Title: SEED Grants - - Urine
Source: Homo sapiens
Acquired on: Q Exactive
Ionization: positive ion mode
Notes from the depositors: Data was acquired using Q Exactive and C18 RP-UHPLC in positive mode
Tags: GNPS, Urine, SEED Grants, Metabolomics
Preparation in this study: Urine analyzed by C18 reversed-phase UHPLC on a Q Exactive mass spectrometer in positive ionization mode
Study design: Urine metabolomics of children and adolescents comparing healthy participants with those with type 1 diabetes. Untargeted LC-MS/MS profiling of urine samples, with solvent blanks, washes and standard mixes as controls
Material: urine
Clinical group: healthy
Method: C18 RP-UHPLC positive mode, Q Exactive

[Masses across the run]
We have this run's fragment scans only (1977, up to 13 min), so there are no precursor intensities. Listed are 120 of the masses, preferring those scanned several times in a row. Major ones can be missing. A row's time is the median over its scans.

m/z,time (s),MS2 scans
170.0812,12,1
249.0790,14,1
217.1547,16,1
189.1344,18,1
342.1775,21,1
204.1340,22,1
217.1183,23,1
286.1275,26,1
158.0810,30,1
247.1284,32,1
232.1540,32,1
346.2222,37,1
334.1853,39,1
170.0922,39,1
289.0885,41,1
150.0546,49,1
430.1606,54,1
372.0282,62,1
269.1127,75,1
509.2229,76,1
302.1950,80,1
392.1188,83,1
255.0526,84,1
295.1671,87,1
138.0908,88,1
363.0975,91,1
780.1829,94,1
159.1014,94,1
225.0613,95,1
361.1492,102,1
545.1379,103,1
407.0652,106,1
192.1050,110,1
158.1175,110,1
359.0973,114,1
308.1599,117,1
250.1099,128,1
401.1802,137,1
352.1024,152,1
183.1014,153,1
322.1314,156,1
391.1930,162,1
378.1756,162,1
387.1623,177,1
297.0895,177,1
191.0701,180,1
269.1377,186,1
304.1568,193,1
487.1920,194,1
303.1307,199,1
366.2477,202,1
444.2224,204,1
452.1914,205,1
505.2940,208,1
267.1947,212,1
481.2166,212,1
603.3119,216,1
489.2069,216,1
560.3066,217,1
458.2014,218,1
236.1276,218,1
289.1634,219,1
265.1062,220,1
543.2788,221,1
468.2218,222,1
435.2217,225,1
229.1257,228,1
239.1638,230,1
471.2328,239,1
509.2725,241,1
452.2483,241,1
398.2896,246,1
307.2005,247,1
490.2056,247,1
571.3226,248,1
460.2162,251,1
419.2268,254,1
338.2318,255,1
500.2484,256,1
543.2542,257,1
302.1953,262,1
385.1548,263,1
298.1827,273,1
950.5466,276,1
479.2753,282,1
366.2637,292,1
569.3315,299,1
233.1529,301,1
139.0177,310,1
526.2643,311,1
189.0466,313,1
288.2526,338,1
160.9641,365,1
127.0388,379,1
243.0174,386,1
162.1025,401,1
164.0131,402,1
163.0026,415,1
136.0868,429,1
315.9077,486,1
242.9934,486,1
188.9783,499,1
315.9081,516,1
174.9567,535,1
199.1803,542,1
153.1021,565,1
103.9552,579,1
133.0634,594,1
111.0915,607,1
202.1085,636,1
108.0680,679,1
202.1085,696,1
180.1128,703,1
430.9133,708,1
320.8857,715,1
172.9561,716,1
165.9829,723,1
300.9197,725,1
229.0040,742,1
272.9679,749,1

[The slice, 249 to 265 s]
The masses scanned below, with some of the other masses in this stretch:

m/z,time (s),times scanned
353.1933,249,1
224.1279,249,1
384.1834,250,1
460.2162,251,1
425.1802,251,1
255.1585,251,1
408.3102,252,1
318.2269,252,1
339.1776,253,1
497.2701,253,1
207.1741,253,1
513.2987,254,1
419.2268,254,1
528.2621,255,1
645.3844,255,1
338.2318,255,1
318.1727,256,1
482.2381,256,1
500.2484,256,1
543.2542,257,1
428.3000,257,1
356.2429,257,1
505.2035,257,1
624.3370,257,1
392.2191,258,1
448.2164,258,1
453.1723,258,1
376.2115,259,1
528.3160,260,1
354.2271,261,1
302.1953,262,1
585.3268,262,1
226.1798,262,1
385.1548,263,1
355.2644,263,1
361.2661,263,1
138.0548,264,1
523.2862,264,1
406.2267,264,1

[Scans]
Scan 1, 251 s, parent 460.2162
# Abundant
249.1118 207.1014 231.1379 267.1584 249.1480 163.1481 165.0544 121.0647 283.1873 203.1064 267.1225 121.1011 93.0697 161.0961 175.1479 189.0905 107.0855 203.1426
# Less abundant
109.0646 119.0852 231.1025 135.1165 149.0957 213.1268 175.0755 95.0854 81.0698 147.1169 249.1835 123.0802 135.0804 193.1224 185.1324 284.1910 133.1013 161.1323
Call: Likely formula C21H30O10 ([M+NH4]+, ion C21H34NO10+). A better scan would help confirm this.
Peak assignments:
- m/z 267.1584 C15H23O4+
- m/z 267.1225 C14H19O5+
- m/z 249.1480 C15H21O3+
- m/z 249.1118 C14H17O4+
- m/z 231.1379 C15H19O2+
- m/z 213.1268 C15H17O+
- m/z 207.1014 C12H15O3+
- m/z 203.1426 C14H19O+
- m/z 203.1064 C13H15O2+
- m/z 193.1224 C12H17O2+
- m/z 189.0905 C12H13O2+
- m/z 185.1324 C14H17+
- m/z 175.1479 C13H19+
- m/z 175.0755 C11H11O2+
- m/z 165.0544 C9H9O3+
- m/z 163.1481 C12H19+
- m/z 161.1323 C12H17+
- m/z 161.0961 C11H13O+
- m/z 149.0957 C10H13O+
- m/z 147.1169 C11H15+
- m/z 135.1165 C10H15+
- m/z 135.0804 C9H11O+
- m/z 133.1013 C10H13+
- m/z 123.0802 C8H11O+
- m/z 121.1011 C9H13+
- m/z 121.0647 C8H9O+
- m/z 119.0852 C9H11+
- m/z 109.0646 C7H9O+
- m/z 107.0855 C8H11+
- m/z 95.0854 C7H11+
- m/z 93.0697 C7H9+
- m/z 81.0698 C6H9+

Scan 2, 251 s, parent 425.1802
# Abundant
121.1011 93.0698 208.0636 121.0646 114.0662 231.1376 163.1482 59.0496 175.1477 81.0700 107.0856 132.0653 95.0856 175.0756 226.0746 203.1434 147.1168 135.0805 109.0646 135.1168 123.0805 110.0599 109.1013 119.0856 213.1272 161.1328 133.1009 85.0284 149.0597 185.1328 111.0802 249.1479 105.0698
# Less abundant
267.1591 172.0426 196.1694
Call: Tentative composition C21H29O9+.
Peak assignments:
- m/z 267.1591 C15H23O4+
- m/z 249.1479 C15H21O3+
- m/z 231.1376 C15H19O2+
- m/z 213.1272 C15H17O+
- m/z 203.1434 C14H19O+
- m/z 185.1328 C14H17+
- m/z 175.1477 C13H19+
- m/z 175.0756 C11H11O2+
- m/z 163.1482 C12H19+
- m/z 161.1328 C12H17+
- m/z 149.0597 C9H9O2+
- m/z 147.1168 C11H15+
- m/z 135.1168 C10H15+
- m/z 135.0805 C9H11O+
- m/z 133.1009 C10H13+
- m/z 123.0805 C8H11O+
- m/z 121.1011 C9H13+
- m/z 121.0646 C8H9O+
- m/z 119.0856 C9H11+
- m/z 111.0802 C7H11O+
- m/z 109.1013 C8H13+
- m/z 109.0646 C7H9O+
- m/z 107.0856 C8H11+
- m/z 105.0698 C8H9+
- m/z 95.0856 C7H11+
- m/z 93.0698 C7H9+
- m/z 85.0284 C4H5O2+
- m/z 81.0700 C6H9+
- m/z 59.0496 C3H7O+

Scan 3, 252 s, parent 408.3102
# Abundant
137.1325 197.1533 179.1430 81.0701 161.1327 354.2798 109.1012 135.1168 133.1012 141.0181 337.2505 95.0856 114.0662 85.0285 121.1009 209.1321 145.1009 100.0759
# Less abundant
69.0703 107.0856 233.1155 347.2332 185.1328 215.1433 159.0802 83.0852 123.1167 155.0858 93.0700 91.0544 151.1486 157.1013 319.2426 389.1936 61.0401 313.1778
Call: Ion formula C24H42NO4+; adduct and structure open.
Peak assignments:
- m/z 354.2798 C24H36NO+
- m/z 319.2426 C24H31+
- m/z 215.1433 C15H19O+
- m/z 209.1321 C16H17+
- m/z 197.1533 C12H21O2+
- m/z 185.1328 C14H17+
- m/z 179.1430 C12H19O+
- m/z 161.1327 C12H17+
- m/z 159.0802 C11H11O+
- m/z 157.1013 C12H13+
- m/z 155.0858 C12H11+
- m/z 151.1486 C11H19+
- m/z 145.1009 C11H13+
- m/z 141.0181 C6H5O4+
- m/z 137.1325 C10H17+
- m/z 135.1168 C10H15+
- m/z 133.1012 C10H13+
- m/z 123.1167 C9H15+
- m/z 121.1009 C9H13+
- m/z 109.1012 C8H13+
- m/z 107.0856 C8H11+
- m/z 100.0759 C5H10NO+
- m/z 95.0856 C7H11+
- m/z 93.0700 C7H9+
- m/z 91.0544 C7H7+
- m/z 85.0285 C4H5O2+
- m/z 83.0852 C6H11+
- m/z 81.0701 C6H9+
- m/z 69.0703 C5H9+

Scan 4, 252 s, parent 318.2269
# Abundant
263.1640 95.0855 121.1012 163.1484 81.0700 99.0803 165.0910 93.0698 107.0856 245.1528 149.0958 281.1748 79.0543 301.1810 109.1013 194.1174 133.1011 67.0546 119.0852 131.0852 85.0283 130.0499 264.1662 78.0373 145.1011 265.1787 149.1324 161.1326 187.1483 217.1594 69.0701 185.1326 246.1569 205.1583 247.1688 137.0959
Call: Ion formula C16H32NO5+; adduct and structure open. A better scan would help confirm this.
Peak assignments:
- m/z 265.1787 C16H25O3+
- m/z 247.1688 C16H23O2+
- m/z 217.1594 C15H21O+
- m/z 205.1583 C14H21O+
- m/z 187.1483 C14H19+
- m/z 185.1326 C14H17+
- m/z 165.0910 C10H13O2+
- m/z 163.1484 C12H19+
- m/z 161.1326 C12H17+
- m/z 149.1324 C11H17+
- m/z 149.0958 C10H13O+
- m/z 145.1011 C11H13+
- m/z 137.0959 C9H13O+
- m/z 133.1011 C10H13+
- m/z 131.0852 C10H11+
- m/z 121.1012 C9H13+
- m/z 119.0852 C9H11+
- m/z 109.1013 C8H13+
- m/z 107.0856 C8H11+
- m/z 99.0803 C6H11O+
- m/z 95.0855 C7H11+
- m/z 93.0698 C7H9+
- m/z 85.0283 C4H5O2+
- m/z 81.0700 C6H9+
- m/z 79.0543 C6H7+
- m/z 69.0701 C5H9+
- m/z 67.0546 C5H7+

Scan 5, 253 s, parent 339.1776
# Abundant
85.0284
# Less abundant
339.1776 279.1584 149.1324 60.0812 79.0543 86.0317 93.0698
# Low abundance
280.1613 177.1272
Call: Tentative composition C16H28NaO6+.
Peak assignments:
- m/z 339.1776 precursor
- m/z 279.1584 C16H23O4+
- m/z 177.1272 C12H17O+
- m/z 149.1324 C11H17+
- m/z 93.0698 C7H9+
- m/z 85.0284 C4H5O2+
- m/z 79.0543 C6H7+

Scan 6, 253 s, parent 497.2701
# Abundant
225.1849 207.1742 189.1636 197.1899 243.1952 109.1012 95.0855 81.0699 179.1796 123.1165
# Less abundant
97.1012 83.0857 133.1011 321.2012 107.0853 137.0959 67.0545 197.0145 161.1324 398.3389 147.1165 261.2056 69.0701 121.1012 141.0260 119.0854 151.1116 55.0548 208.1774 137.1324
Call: Small ions: 161.1324 C12H17+, 151.1116 C10H15O+, 147.1165 C11H15+, 137.1324 C10H17+, 137.0959 C9H13O+, 133.1011 C10H13+, 123.1165 C9H15+, 121.1012 C9H13+, 119.0854 C9H11+, 109.1012 C8H13+, 107.0853 C8H11+, 97.1012 C7H13+, 95.0855 C7H11+, 83.0857 C6H11+, 81.0699 C6H9+, 69.0701 C5H9+, 67.0545 C5H7+, 55.0548 C4H7+. Candidate ion formulas, none certain: C21H41N2O11+ 0.45.

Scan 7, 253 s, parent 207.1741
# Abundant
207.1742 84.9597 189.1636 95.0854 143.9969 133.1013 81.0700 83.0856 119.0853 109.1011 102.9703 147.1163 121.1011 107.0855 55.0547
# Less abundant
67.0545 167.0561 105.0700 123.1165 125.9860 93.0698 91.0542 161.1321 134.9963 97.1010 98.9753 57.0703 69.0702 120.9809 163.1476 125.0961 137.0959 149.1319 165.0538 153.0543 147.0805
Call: Ion formula C14H23O+; adduct and structure open.
Peak assignments:
- m/z 207.1742 precursor
- m/z 189.1636 C14H21+
- m/z 163.1476 C12H19+
- m/z 161.1321 C12H17+
- m/z 149.1319 C11H17+
- m/z 147.1163 C11H15+
- m/z 137.0959 C9H13O+
- m/z 133.1013 C10H13+
- m/z 125.0961 C8H13O+
- m/z 123.1165 C9H15+
- m/z 121.1011 C9H13+
- m/z 119.0853 C9H11+
- m/z 109.1011 C8H13+
- m/z 107.0855 C8H11+
- m/z 105.0700 C8H9+
- m/z 97.1010 C7H13+
- m/z 95.0854 C7H11+
- m/z 93.0698 C7H9+
- m/z 91.0542 C7H7+
- m/z 83.0856 C6H11+
- m/z 81.0700 C6H9+
- m/z 69.0702 C5H9+
- m/z 67.0545 C5H7+
- m/z 57.0703 C4H9+
- m/z 55.0547 C4H7+

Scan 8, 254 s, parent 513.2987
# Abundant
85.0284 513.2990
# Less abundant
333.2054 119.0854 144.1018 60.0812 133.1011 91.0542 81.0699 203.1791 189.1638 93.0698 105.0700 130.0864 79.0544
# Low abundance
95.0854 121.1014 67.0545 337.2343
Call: Candidate ion formulas, none certain: C26H45N2O6S+ 0.61. Under C26H45N2O6S+: assigned product ions: 337.2343 C15H33N2O6+, 333.2054 C20H29O4+, 203.1791 C15H23+, 189.1638 C14H21+, 144.1018 C7H14NO2+, 133.1011 C10H13+, 130.0864 C6H12NO2+, 121.1014 C9H13+, 119.0854 C9H11+, 105.0700 C8H9+, 95.0854 C7H11+, 93.0698 C7H9+, 91.0542 C7H7+, 85.0284 C4H5O2+, 81.0699 C6H9+, 79.0544 C6H7+, 67.0545 C5H7+, 60.0812 C3H10N+.

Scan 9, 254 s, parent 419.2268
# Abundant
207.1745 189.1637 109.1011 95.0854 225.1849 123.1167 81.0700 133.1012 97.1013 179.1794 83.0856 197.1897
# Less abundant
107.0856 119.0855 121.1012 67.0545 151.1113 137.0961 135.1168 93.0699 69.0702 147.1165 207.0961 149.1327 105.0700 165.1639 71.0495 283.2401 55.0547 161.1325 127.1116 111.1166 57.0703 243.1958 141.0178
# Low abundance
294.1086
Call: Likely formula C20H34O9 ([M+H]+, ion C20H35O9+).
Peak assignments:
- m/z 243.1958 C14H27O3+
- m/z 225.1849 C14H25O2+
- m/z 207.1745 C14H23O+
- m/z 197.1897 C13H25O+
- m/z 189.1637 C14H21+
- m/z 179.1794 C13H23+
- m/z 165.1639 C12H21+
- m/z 161.1325 C12H17+
- m/z 151.1113 C10H15O+
- m/z 149.1327 C11H17+
- m/z 147.1165 C11H15+
- m/z 141.0178 C6H5O4+
- m/z 137.0961 C9H13O+
- m/z 135.1168 C10H15+
- m/z 133.1012 C10H13+
- m/z 127.1116 C8H15O+
- m/z 123.1167 C9H15+
- m/z 121.1012 C9H13+
- m/z 119.0855 C9H11+
- m/z 111.1166 C8H15+
- m/z 109.1011 C8H13+
- m/z 107.0856 C8H11+
- m/z 105.0700 C8H9+
- m/z 97.1013 C7H13+
- m/z 95.0854 C7H11+
- m/z 93.0699 C7H9+
- m/z 83.0856 C6H11+
- m/z 81.0700 C6H9+
- m/z 71.0495 C4H7O+
- m/z 69.0702 C5H9+
- m/z 67.0545 C5H7+
- m/z 57.0703 C4H9+
- m/z 55.0547 C4H7+

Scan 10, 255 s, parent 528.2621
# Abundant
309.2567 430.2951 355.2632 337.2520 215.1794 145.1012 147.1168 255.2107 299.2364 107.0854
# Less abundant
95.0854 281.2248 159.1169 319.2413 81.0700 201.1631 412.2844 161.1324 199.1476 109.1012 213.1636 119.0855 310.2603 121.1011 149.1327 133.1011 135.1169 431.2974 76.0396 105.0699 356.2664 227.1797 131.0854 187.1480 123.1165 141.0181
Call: Likely formula C26H41NO8S ([M+H]+, ion C26H42NO8S+).
Peak assignments:
- m/z 430.2951 C26H40NO4+
- m/z 355.2632 C24H35O2+
- m/z 337.2520 C24H33O+
- m/z 319.2413 C24H31+
- m/z 309.2567 C23H33+
- m/z 299.2364 C21H31O+
- m/z 255.2107 C19H27+
- m/z 227.1797 C17H23+
- m/z 215.1794 C16H23+
- m/z 213.1636 C16H21+
- m/z 201.1631 C15H21+
- m/z 199.1476 C15H19+
- m/z 187.1480 C14H19+
- m/z 161.1324 C12H17+
- m/z 159.1169 C12H15+
- m/z 149.1327 C11H17+
- m/z 147.1168 C11H15+
- m/z 145.1012 C11H13+
- m/z 141.0181 C6H5O4+
- m/z 135.1169 C10H15+
- m/z 133.1011 C10H13+
- m/z 131.0854 C10H11+
- m/z 123.1165 C9H15+
- m/z 121.1011 C9H13+
- m/z 119.0855 C9H11+
- m/z 109.1012 C8H13+
- m/z 107.0854 C8H11+
- m/z 105.0699 C8H9+
- m/z 95.0854 C7H11+
- m/z 81.0700 C6H9+
- m/z 76.0396 C2H6NO2+
Possible structures for C26H41NO8S [M+H]+ (probability):
- CC(CCC(=O)NCC(=O)O)C1CCC2C3CCC4CC(OS(=O)(=O)O)CCC4(C)C3CC(=O)C12C (in silico), p=0.12
- none of these, p=0.88

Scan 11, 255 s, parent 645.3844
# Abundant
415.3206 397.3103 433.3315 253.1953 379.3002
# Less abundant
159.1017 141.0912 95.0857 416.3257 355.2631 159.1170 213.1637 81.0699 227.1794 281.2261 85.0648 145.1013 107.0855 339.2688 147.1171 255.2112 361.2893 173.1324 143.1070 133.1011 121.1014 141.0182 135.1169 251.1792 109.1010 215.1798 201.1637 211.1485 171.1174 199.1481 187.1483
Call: Tentative composition C33H57O12+.
Peak assignments:
- m/z 433.3315 C27H45O4+
- m/z 415.3206 C27H43O3+
- m/z 339.2688 C24H35O+
- m/z 281.2261 C21H29+
- m/z 255.2112 C19H27+
- m/z 253.1953 C19H25+
- m/z 251.1792 C19H23+
- m/z 227.1794 C17H23+
- m/z 215.1798 C16H23+
- m/z 213.1637 C16H21+
- m/z 211.1485 C16H19+
- m/z 201.1637 C15H21+
- m/z 199.1481 C15H19+
- m/z 187.1483 C14H19+
- m/z 173.1324 C13H17+
- m/z 171.1174 C13H15+
- m/z 159.1170 C12H15+
- m/z 159.1017 C8H15O3+
- m/z 147.1171 C11H15+
- m/z 145.1013 C11H13+
- m/z 143.1070 C8H15O2+
- m/z 141.0912 C8H13O2+
- m/z 141.0182 C6H5O4+
- m/z 135.1169 C10H15+
- m/z 133.1011 C10H13+
- m/z 121.1014 C9H13+
- m/z 109.1010 C8H13+
- m/z 107.0855 C8H11+
- m/z 95.0857 C7H11+
- m/z 85.0648 C5H9O+
- m/z 81.0699 C6H9+

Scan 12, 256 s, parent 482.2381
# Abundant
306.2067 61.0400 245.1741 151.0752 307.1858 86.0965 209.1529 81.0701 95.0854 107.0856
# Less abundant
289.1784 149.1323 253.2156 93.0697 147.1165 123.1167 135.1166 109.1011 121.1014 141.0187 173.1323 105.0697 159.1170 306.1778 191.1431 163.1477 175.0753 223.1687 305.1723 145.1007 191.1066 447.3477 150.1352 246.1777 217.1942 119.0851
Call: Ion formula C24H36NO9+; adduct and structure open. This ion alone may not settle the call.
Peak assignments:
- m/z 306.2067 C18H28NO3+
- m/z 253.2156 C16H29O2+
- m/z 245.1741 C13H25O4+
- m/z 223.1687 C14H23O2+
- m/z 217.1942 C16H25+
- m/z 209.1529 C13H21O2+
- m/z 191.1431 C13H19O+
- m/z 191.1066 C12H15O2+
- m/z 175.0753 C11H11O2+
- m/z 173.1323 C13H17+
- m/z 163.1477 C12H19+
- m/z 159.1170 C12H15+
- m/z 151.0752 C9H11O2+
- m/z 149.1323 C11H17+
- m/z 147.1165 C11H15+
- m/z 145.1007 C11H13+
- m/z 141.0187 C6H5O4+
- m/z 135.1166 C10H15+
- m/z 123.1167 C9H15+
- m/z 121.1014 C9H13+
- m/z 119.0851 C9H11+
- m/z 109.1011 C8H13+
- m/z 107.0856 C8H11+
- m/z 105.0697 C8H9+
- m/z 95.0854 C7H11+
- m/z 93.0697 C7H9+
- m/z 86.0965 C5H12N+
- m/z 81.0701 C6H9+

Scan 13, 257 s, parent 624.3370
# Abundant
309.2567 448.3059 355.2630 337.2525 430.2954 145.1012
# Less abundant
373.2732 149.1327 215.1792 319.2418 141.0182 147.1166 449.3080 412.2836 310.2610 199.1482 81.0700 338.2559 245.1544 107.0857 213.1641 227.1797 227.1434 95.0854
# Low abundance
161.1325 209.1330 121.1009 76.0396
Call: Likely formula C32H49NO11 ([M+H]+, ion C32H50NO11+).
Peak assignments:
- m/z 448.3059 C26H42NO5+
- m/z 430.2954 C26H40NO4+
- m/z 412.2836 C26H38NO3+
- m/z 373.2732 C24H37O3+
- m/z 355.2630 C24H35O2+
- m/z 337.2525 C24H33O+
- m/z 319.2418 C24H31+
- m/z 309.2567 C23H33+
- m/z 245.1544 C16H21O2+
- m/z 227.1797 C17H23+
- m/z 227.1434 C16H19O+
- m/z 215.1792 C16H23+
- m/z 213.1641 C16H21+
- m/z 209.1330 C16H17+
- m/z 199.1482 C15H19+
- m/z 161.1325 C12H17+
- m/z 149.1327 C11H17+
- m/z 147.1166 C11H15+
- m/z 145.1012 C11H13+
- m/z 141.0182 C6H5O4+
- m/z 121.1009 C9H13+
- m/z 107.0857 C8H11+
- m/z 95.0854 C7H11+
- m/z 81.0700 C6H9+
- m/z 76.0396 C2H6NO2+

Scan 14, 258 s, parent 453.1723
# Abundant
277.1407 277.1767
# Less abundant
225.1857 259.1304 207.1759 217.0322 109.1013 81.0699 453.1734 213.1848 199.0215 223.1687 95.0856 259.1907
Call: Likely formula C20H30O10 ([M+Na]+, ion C20H30NaO10+).
Peak assignments:
- m/z 453.1734 precursor
- m/z 277.1767 C15H26NaO3+
- m/z 277.1407 C14H22NaO4+
- m/z 259.1907 C14H27O4+
- m/z 259.1304 C14H20NaO3+
- m/z 225.1857 C14H25O2+
- m/z 223.1687 C14H23O2+
- m/z 217.0322 C6H10NaO7+
- m/z 213.1848 C13H25O2+
- m/z 199.0215 C6H8NaO6+
- m/z 109.1013 C8H13+
- m/z 95.0856 C7H11+
- m/z 81.0699 C6H9+

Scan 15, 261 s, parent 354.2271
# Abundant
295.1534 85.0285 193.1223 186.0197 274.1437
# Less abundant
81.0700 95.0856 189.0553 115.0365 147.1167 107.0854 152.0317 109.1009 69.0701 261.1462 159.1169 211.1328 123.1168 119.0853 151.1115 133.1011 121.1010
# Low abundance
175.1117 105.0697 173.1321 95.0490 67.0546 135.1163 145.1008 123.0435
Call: Ion formula C19H32NO5+; adduct and structure open.
Peak assignments:
- m/z 295.1534 C16H23O5+
- m/z 274.1437 C16H20NO3+
- m/z 211.1328 C12H19O3+
- m/z 193.1223 C12H17O2+
- m/z 189.0553 C11H9O3+
- m/z 175.1117 C12H15O+
- m/z 173.1321 C13H17+
- m/z 159.1169 C12H15+
- m/z 151.1115 C10H15O+
- m/z 147.1167 C11H15+
- m/z 145.1008 C11H13+
- m/z 135.1163 C10H15+
- m/z 133.1011 C10H13+
- m/z 123.1168 C9H15+
- m/z 123.0435 C7H7O2+
- m/z 121.1010 C9H13+
- m/z 119.0853 C9H11+
- m/z 109.1009 C8H13+
- m/z 107.0854 C8H11+
- m/z 105.0697 C8H9+
- m/z 95.0856 C7H11+
- m/z 95.0490 C6H7O+
- m/z 85.0285 C4H5O2+
- m/z 81.0700 C6H9+
- m/z 69.0701 C5H9+
- m/z 67.0546 C5H7+

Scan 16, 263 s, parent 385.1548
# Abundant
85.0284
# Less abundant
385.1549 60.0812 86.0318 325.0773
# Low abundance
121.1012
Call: Small ions: 85.0284 C4H5O2+, 60.0812 C3H10N+. Candidate ion formulas, none certain: C24H21N2O3+ 0.16.

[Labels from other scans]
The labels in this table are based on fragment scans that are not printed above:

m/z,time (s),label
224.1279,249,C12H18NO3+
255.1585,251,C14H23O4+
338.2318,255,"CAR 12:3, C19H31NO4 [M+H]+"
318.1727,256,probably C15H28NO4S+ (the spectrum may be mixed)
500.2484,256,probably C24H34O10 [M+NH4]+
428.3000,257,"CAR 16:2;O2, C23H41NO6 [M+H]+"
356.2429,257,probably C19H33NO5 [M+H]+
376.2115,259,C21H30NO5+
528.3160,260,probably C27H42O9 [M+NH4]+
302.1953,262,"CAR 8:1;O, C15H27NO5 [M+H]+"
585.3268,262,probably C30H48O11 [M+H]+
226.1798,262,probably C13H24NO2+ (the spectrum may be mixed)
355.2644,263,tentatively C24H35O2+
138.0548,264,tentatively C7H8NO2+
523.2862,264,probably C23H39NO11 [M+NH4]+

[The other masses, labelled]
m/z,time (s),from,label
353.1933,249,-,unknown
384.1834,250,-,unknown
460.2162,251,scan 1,probably C21H30O10 [M+NH4]+
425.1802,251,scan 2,tentatively C21H29O9+
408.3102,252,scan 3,C24H42NO4+
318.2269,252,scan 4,probably C16H32NO5+
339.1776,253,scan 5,tentatively C16H28NaO6+
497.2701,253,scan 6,unknown
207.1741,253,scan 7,C14H23O+
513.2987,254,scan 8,unknown
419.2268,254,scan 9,probably C20H34O9 [M+H]+
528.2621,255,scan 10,probably C26H41NO8S [M+H]+
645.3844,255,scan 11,tentatively C33H57O12+
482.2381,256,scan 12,probably C24H36NO9+
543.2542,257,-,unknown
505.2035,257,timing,probably [M+Na]+ of the molecule that gives 500.2484 (C24H34O10)
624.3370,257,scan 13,probably C32H49NO11 [M+H]+
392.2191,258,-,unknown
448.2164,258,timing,probably [M+NH4]+ of the molecule that gives 453.1723 (C20H30O10)
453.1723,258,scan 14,probably C20H30O10 [M+Na]+
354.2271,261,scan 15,C19H32NO5+
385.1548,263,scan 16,unknown
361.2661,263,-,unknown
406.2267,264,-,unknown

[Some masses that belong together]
- At 256 s, 2 masses probably come from one molecule, C24H34O10: 500.2484 [M+NH4]+ and 505.2035 [M+Na]+.
- At 258 s, 2 masses probably come from one molecule, C20H30O10: 453.1723 [M+Na]+ and 448.2164 [M+NH4]+.